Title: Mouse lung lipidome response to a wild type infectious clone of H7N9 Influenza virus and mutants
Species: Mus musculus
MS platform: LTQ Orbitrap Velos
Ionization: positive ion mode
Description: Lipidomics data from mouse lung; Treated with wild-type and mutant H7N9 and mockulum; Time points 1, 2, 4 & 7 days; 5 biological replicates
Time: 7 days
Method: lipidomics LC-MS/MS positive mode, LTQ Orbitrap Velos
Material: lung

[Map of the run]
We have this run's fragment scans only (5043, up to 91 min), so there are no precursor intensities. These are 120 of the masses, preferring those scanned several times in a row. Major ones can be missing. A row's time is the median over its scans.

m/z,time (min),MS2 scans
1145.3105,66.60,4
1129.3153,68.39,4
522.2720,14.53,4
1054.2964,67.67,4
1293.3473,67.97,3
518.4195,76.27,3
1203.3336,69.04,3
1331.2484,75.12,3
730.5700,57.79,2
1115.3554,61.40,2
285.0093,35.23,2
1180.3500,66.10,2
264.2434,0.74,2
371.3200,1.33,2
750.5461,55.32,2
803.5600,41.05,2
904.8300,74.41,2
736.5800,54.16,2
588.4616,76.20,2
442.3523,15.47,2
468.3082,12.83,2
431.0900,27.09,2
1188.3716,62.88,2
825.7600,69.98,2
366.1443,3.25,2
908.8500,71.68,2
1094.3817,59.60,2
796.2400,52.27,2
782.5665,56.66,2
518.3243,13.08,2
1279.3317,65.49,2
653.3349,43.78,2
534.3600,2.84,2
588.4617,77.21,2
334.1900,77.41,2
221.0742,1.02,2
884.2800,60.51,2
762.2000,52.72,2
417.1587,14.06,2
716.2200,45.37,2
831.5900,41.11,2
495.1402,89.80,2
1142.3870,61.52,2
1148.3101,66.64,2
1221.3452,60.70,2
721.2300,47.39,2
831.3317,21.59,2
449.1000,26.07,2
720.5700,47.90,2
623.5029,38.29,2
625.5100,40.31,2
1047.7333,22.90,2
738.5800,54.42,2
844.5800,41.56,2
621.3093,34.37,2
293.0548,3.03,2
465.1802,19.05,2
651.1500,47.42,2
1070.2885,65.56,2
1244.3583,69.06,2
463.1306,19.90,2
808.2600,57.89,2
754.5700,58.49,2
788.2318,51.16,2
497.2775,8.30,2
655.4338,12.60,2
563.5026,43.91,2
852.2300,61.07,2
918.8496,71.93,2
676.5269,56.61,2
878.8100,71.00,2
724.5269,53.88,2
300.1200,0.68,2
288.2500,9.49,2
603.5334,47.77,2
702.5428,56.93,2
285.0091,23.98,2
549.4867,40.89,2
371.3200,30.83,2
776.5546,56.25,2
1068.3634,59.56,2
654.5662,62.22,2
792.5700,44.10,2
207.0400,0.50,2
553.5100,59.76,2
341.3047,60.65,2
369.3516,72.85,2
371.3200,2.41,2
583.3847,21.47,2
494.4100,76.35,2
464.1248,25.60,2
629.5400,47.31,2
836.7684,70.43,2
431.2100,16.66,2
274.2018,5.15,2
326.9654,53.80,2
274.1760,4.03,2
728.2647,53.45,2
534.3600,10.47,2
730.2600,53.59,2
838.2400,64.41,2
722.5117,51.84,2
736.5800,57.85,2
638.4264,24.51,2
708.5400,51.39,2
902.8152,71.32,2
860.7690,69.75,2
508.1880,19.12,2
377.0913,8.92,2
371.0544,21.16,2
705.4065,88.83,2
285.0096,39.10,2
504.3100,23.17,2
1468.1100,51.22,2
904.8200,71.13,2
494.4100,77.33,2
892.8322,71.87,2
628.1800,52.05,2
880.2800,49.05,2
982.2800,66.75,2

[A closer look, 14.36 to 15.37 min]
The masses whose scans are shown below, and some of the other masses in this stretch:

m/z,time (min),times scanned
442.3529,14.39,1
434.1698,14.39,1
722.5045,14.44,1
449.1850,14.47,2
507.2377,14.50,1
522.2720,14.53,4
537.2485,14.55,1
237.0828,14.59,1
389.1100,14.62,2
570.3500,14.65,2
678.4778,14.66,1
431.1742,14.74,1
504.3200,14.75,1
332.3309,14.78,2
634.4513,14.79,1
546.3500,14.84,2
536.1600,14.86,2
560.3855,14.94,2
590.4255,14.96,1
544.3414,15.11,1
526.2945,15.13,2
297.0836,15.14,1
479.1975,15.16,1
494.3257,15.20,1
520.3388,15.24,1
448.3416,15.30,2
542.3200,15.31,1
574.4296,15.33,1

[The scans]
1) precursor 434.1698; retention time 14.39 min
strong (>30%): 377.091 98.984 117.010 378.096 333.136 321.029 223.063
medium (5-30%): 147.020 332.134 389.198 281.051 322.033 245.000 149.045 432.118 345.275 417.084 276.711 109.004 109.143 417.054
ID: Reads as siloxane background ion. This scan alone may not settle the call. Estimated probability 0.93.

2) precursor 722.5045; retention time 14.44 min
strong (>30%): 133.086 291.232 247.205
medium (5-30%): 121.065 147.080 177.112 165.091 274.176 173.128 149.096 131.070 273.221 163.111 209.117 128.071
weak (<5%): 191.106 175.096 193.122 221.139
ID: Ion formula C37H72NO12+; adduct and structure open. Estimated probability 0.99. Likely class: Phenol ethers.
Annotated peaks: 291.232: C19H31O2+ | 273.221: C19H29O+ | 247.205: C17H27O+ | 221.139: C10H21O5+ | 209.117: C12H17O3+ | 193.122: C12H17O2+ | 191.106: C12H15O2+ | 177.112: C8H17O4+ | 175.096: C8H15O4+ | 165.091: C10H13O2+ | 163.111: C11H15O+ | 149.096: C10H13O+ | 147.080: C10H11O+ | 133.086: C6H13O3+ | 131.070: C6H11O3+ | 121.065: C8H9O+

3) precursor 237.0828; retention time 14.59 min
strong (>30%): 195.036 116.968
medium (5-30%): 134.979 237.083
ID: Reads as inorganic or metal-containing ion. Estimated probability 0.93.

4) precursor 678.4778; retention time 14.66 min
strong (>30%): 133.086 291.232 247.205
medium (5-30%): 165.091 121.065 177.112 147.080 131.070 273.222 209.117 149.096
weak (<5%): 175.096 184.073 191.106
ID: [M+NH4]+ of C35H64O11; a weak lead is CCCCCCCCCc1ccc(OCCOCCOCCOCCOCCOCCOCCOCCOCCOCCO)cc1 or something close to it. Estimated probability 0.53. Likely class: Phenol ethers.
Possible structures for C35H64O11 [M+NH4]+ (probability): CCCCCCCCCc1ccc(OCCOCCOCCOCCOCCOCCOCCOCCOCCOCCO)cc1: 0.18 | CC(C)CC(C)CC(C)c1ccc(OCCOCCOCCOCCOCCOCCOCCOCCOCCOCCO)cc1: 0.06 | CCC(C)CCC(CC)c1ccc(OCCOCCOCCOCCOCCOCCOCCOCCOCCOCCO)cc1: 0.06 | CCCCCCC(C)(C)c1ccc(OCCOCCOCCOCCOCCOCCOCCOCCOCCOCCO)cc1: 0.04 | CC(C)CCCCCCc1ccc(OCCOCCOCCOCCOCCOCCOCCOCCOCCOCCO)cc1: 0.03 | not listed: 0.63
Annotated peaks: 291.232: C19H31O2+ | 273.222: C19H29O+ | 247.205: C17H27O+ | 209.117: C12H17O3+ | 191.106: C12H15O2+ | 177.112: C8H17O4+ | 175.096: C8H15O4+ | 165.091: C10H13O2+ | 149.096: C10H13O+ | 147.080: C10H11O+ | 133.086: C6H13O3+ | 131.070: C6H11O3+ | 121.065: C8H9O+

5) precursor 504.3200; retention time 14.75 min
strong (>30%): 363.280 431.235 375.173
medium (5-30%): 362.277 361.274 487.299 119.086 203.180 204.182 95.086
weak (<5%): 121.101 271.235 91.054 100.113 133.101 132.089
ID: Ion formula probably C29H47NO4P+. Estimated probability 0.67.
Possible structures for C29H43O4P [M+NH4]+ (probability): CC(C)(C)c1cc2c(c(C(C)(C)C)c1)OP(=O)(O)Oc1c(cc(C(C)(C)C)cc1C(C)(C)C)C2: 0.32 | COP1(=O)Oc2c(cc(C(C)(C)C)cc2C(C)(C)C)-c2cc(C(C)(C)C)cc(C(C)(C)C)c2O1: 0.04 | not listed: 0.64
Annotated peaks: 487.299: C29H44O4P+ loss of NH3 | 431.235: C25H36O4P+ loss of C4H11N | 375.173: C21H28O4P+ | 203.180: C15H23+ | 133.101: C10H13+ | 121.101: C9H13+ | 119.086: C9H11+ | 95.086: C7H11+ | 91.054: C7H7+

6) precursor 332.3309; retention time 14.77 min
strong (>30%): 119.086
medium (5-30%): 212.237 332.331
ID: Ion formula C23H42N+; adduct and structure open. Estimated probability 1.00. Likely class: Benzene and substituted derivatives.
Annotated peaks: 332.331: precursor | 212.237: C14H30N+ | 119.086: C9H11+

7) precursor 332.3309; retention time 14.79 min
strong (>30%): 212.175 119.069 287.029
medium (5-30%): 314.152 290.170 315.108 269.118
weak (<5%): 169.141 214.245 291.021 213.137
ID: Ion formula C23H42N+; adduct and structure open. This scan alone may not settle the call. Much of the strong signal is not assigned to this ion.

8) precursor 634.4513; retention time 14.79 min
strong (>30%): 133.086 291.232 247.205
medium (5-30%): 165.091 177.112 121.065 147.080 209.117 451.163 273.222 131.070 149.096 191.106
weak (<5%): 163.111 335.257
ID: Nonoxynol-9, CCCCCCCCCc1ccc(OCCOCCOCCOCCOCCOCCOCCOCCOCCO)cc1 or a close isomer (C33H60O10, [M+NH4]+). Estimated probability 0.97. Likely class: Phenol ethers.
Possible structures for C33H60O10 [M+NH4]+ (probability): Nonoxynol-9, CCCCCCCCCc1ccc(OCCOCCOCCOCCOCCOCCOCCOCCOCCO)cc1: 0.26 | CCC(C)CCC(CC)c1ccc(OCCOCCOCCOCCOCCOCCOCCOCCOCCO)cc1: 0.07 | CCC(C)CC(C)(CC)c1ccc(OCCOCCOCCOCCOCCOCCOCCOCCOCCO)cc1: 0.06 | CCCCCCC(C)(C)c1ccc(OCCOCCOCCOCCOCCOCCOCCOCCOCCO)cc1: 0.05 | not listed: 0.56
Annotated peaks: 335.257: C21H35O3+ | 291.232: C19H31O2+ | 273.222: C19H29O+ | 247.205: C17H27O+ | 209.117: C12H17O3+ | 191.106: C12H15O2+ | 177.112: C8H17O4+ | 165.091: C10H13O2+ | 163.111: C11H15O+ | 149.096: C10H13O+ | 147.080: C10H11O+ | 133.086: C6H13O3+ | 131.070: C6H11O3+ | 121.065: C8H9O+

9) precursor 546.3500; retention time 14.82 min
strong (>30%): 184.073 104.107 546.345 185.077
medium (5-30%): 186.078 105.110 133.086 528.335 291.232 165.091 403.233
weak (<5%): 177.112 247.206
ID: Small ions: 133.086 C6H13O3+, 104.107 C5H14NO+. Often a marker: 104.107 (choline); isomers are possible. No formula scored well. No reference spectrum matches.

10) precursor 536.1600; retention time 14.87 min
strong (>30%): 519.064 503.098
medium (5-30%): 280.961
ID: Reads as siloxane background ion. This scan alone may not settle the call. Estimated probability 0.86.

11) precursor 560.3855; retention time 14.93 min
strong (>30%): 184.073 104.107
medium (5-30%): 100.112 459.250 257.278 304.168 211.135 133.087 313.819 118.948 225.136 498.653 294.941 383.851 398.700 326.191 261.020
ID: Small ions: 133.087 C6H13O3+, 104.107 C5H14NO+, 100.112 C6H14N+. Often a marker: 104.107 (choline); isomers are possible. No formula scored well. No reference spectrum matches.

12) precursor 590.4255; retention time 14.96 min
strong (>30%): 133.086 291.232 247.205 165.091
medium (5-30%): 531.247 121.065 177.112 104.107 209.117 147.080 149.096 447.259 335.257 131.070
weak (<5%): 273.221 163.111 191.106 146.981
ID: [M+NH4]+ of C31H56O9; a weak lead is CCCCCCCCCc1ccc(OCCOCCOCCOCCOCCOCCOCCOCCO)cc1 or something close to it. Estimated probability 0.52. Likely class: Phenol ethers.
Possible structures for C31H56O9 [M+NH4]+ (probability): CCCCCCCCCc1ccc(OCCOCCOCCOCCOCCOCCOCCOCCO)cc1: 0.24 | CCCCCCC(C)(C)c1ccc(OCCOCCOCCOCCOCCOCCOCCOCCO)cc1: 0.08 | CCCCC(CCCC)c1ccc(OCCOCCOCCOCCOCCOCCOCCOCCO)cc1: 0.04 | CCC(C)CCC(CC)c1ccc(OCCOCCOCCOCCOCCOCCOCCOCCO)cc1: 0.04 | not listed: 0.60
Annotated peaks: 447.259: C22H39O9+ | 291.232: C19H31O2+ | 273.221: C19H29O+ | 247.205: C17H27O+ | 209.117: C12H17O3+ | 191.106: C12H15O2+ | 165.091: C10H13O2+ | 163.111: C11H15O+ | 149.096: C10H13O+ | 147.080: C10H11O+ | 131.070: C6H11O3+ | 121.065: C8H9O+

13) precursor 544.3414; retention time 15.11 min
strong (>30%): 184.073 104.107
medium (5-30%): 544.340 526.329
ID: Lipid: LPC 20:4 (C28H50NO7P, [M+H]+).
Annotated peaks: 544.340: precursor | 526.329: C28H49NO6P+ loss of H2O | 184.073: C5H15NO4P+ | 104.107: C5H14NO+

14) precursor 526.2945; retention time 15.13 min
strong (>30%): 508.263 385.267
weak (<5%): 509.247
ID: Ion formula C27H45NO7P+; adduct and structure open. This scan alone may not settle the call.

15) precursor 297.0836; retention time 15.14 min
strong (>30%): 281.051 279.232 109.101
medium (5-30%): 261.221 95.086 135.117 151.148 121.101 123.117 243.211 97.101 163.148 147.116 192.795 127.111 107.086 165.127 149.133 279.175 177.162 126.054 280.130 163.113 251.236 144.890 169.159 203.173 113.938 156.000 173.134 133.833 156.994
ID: Small ions: 107.086 C8H11+, 95.086 C7H11+. No formula scored well. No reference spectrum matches.

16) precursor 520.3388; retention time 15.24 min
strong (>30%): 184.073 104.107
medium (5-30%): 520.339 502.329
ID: Fragments are those of a lysophosphatidylcholine. Mass fits LPC 18:2, C26H50NO7P, as [M+H]+.
Annotated peaks: 520.339: precursor | 502.329: C26H49NO6P+ loss of H2O | 184.073: C5H15NO4P+ | 104.107: C5H14NO+

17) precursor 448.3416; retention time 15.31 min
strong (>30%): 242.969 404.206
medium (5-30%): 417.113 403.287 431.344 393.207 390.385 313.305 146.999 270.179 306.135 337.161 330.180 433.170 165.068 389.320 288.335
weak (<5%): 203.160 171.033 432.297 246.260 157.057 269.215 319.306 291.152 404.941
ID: Ion formula probably C27H46NO4+. This scan alone may not settle the call. Much of the strong signal is not assigned to this ion.

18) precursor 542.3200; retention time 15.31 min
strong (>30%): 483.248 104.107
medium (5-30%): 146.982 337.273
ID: Elutes with scan 16, and the two masses fit one molecule, C26H50NO7P, as [M+H]+ there and [M+Na]+ here. The ion is then C26H50NNaO7P+.
Annotated peaks: 483.248: C23H41NaO7P+ loss of C3H9N | 337.273: C21H37O3+ | 146.982: C2H5NaO4P+ | 104.107: C5H14NO+

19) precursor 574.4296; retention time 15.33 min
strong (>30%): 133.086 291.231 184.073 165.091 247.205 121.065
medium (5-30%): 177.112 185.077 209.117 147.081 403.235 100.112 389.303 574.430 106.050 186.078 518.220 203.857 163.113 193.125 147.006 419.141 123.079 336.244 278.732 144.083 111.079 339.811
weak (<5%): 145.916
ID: Small ions: 133.086 C6H13O3+, 121.065 C8H9O+, 106.050 C3H8NO3+, 100.112 C6H14N+. Often a marker: 133.086 (polyethylene glycol unit); isomers are possible. No formula scored well. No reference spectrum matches.

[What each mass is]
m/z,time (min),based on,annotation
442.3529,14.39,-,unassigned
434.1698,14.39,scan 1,probably a siloxane background ion
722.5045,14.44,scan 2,C37H72NO12+
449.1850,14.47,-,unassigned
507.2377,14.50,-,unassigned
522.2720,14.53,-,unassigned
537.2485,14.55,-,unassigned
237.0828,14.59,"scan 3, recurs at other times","probably an inorganic or metal-containing ion (perhaps background, or a peak's tail)"
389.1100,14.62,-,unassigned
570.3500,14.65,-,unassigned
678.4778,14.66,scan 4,"tentatively CCCCCCCCCc1ccc(OCCOCCOCCOCCOCCOCCOCCOCCOCCOCCO)cc1 or an isomer, C35H64O11 [M+NH4]+, usually a lab contaminant"
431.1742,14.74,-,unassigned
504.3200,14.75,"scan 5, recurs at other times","tentatively C29H47NO4P+ (perhaps background, or a peak's tail)"
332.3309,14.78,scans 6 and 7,C23H42N+
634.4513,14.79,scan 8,"Nonoxynol-9 or an isomer, C33H60O10 [M+NH4]+, usually a lab contaminant"
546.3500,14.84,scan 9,unassigned
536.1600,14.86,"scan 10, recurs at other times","probably a siloxane background ion (perhaps background, or a peak's tail)"
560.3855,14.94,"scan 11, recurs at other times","unassigned (perhaps background, or a peak's tail)"
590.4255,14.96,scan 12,"tentatively CCCCCCCCCc1ccc(OCCOCCOCCOCCOCCOCCOCCOCCO)cc1 or an isomer, C31H56O9 [M+NH4]+, usually a lab contaminant"
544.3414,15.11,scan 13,"LPC 20:4, C28H50NO7P [M+H]+"
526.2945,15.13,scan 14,probably C27H45NO7P+
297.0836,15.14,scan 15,unassigned
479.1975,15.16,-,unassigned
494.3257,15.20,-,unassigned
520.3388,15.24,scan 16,"LPC 18:2, C26H50NO7P [M+H]+"
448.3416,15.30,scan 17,tentatively C27H46NO4+ (the spectrum may be mixed)
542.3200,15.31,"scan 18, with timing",probably [M+Na]+ of the molecule that gives 520.3388 (LPC 18:2)
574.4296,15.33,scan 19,unassigned

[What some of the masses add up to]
- At 15.24 min, 2 masses probably come from one molecule, LPC 18:2 (C26H50NO7P): 520.3388 [M+H]+ and 542.3200 [M+Na]+.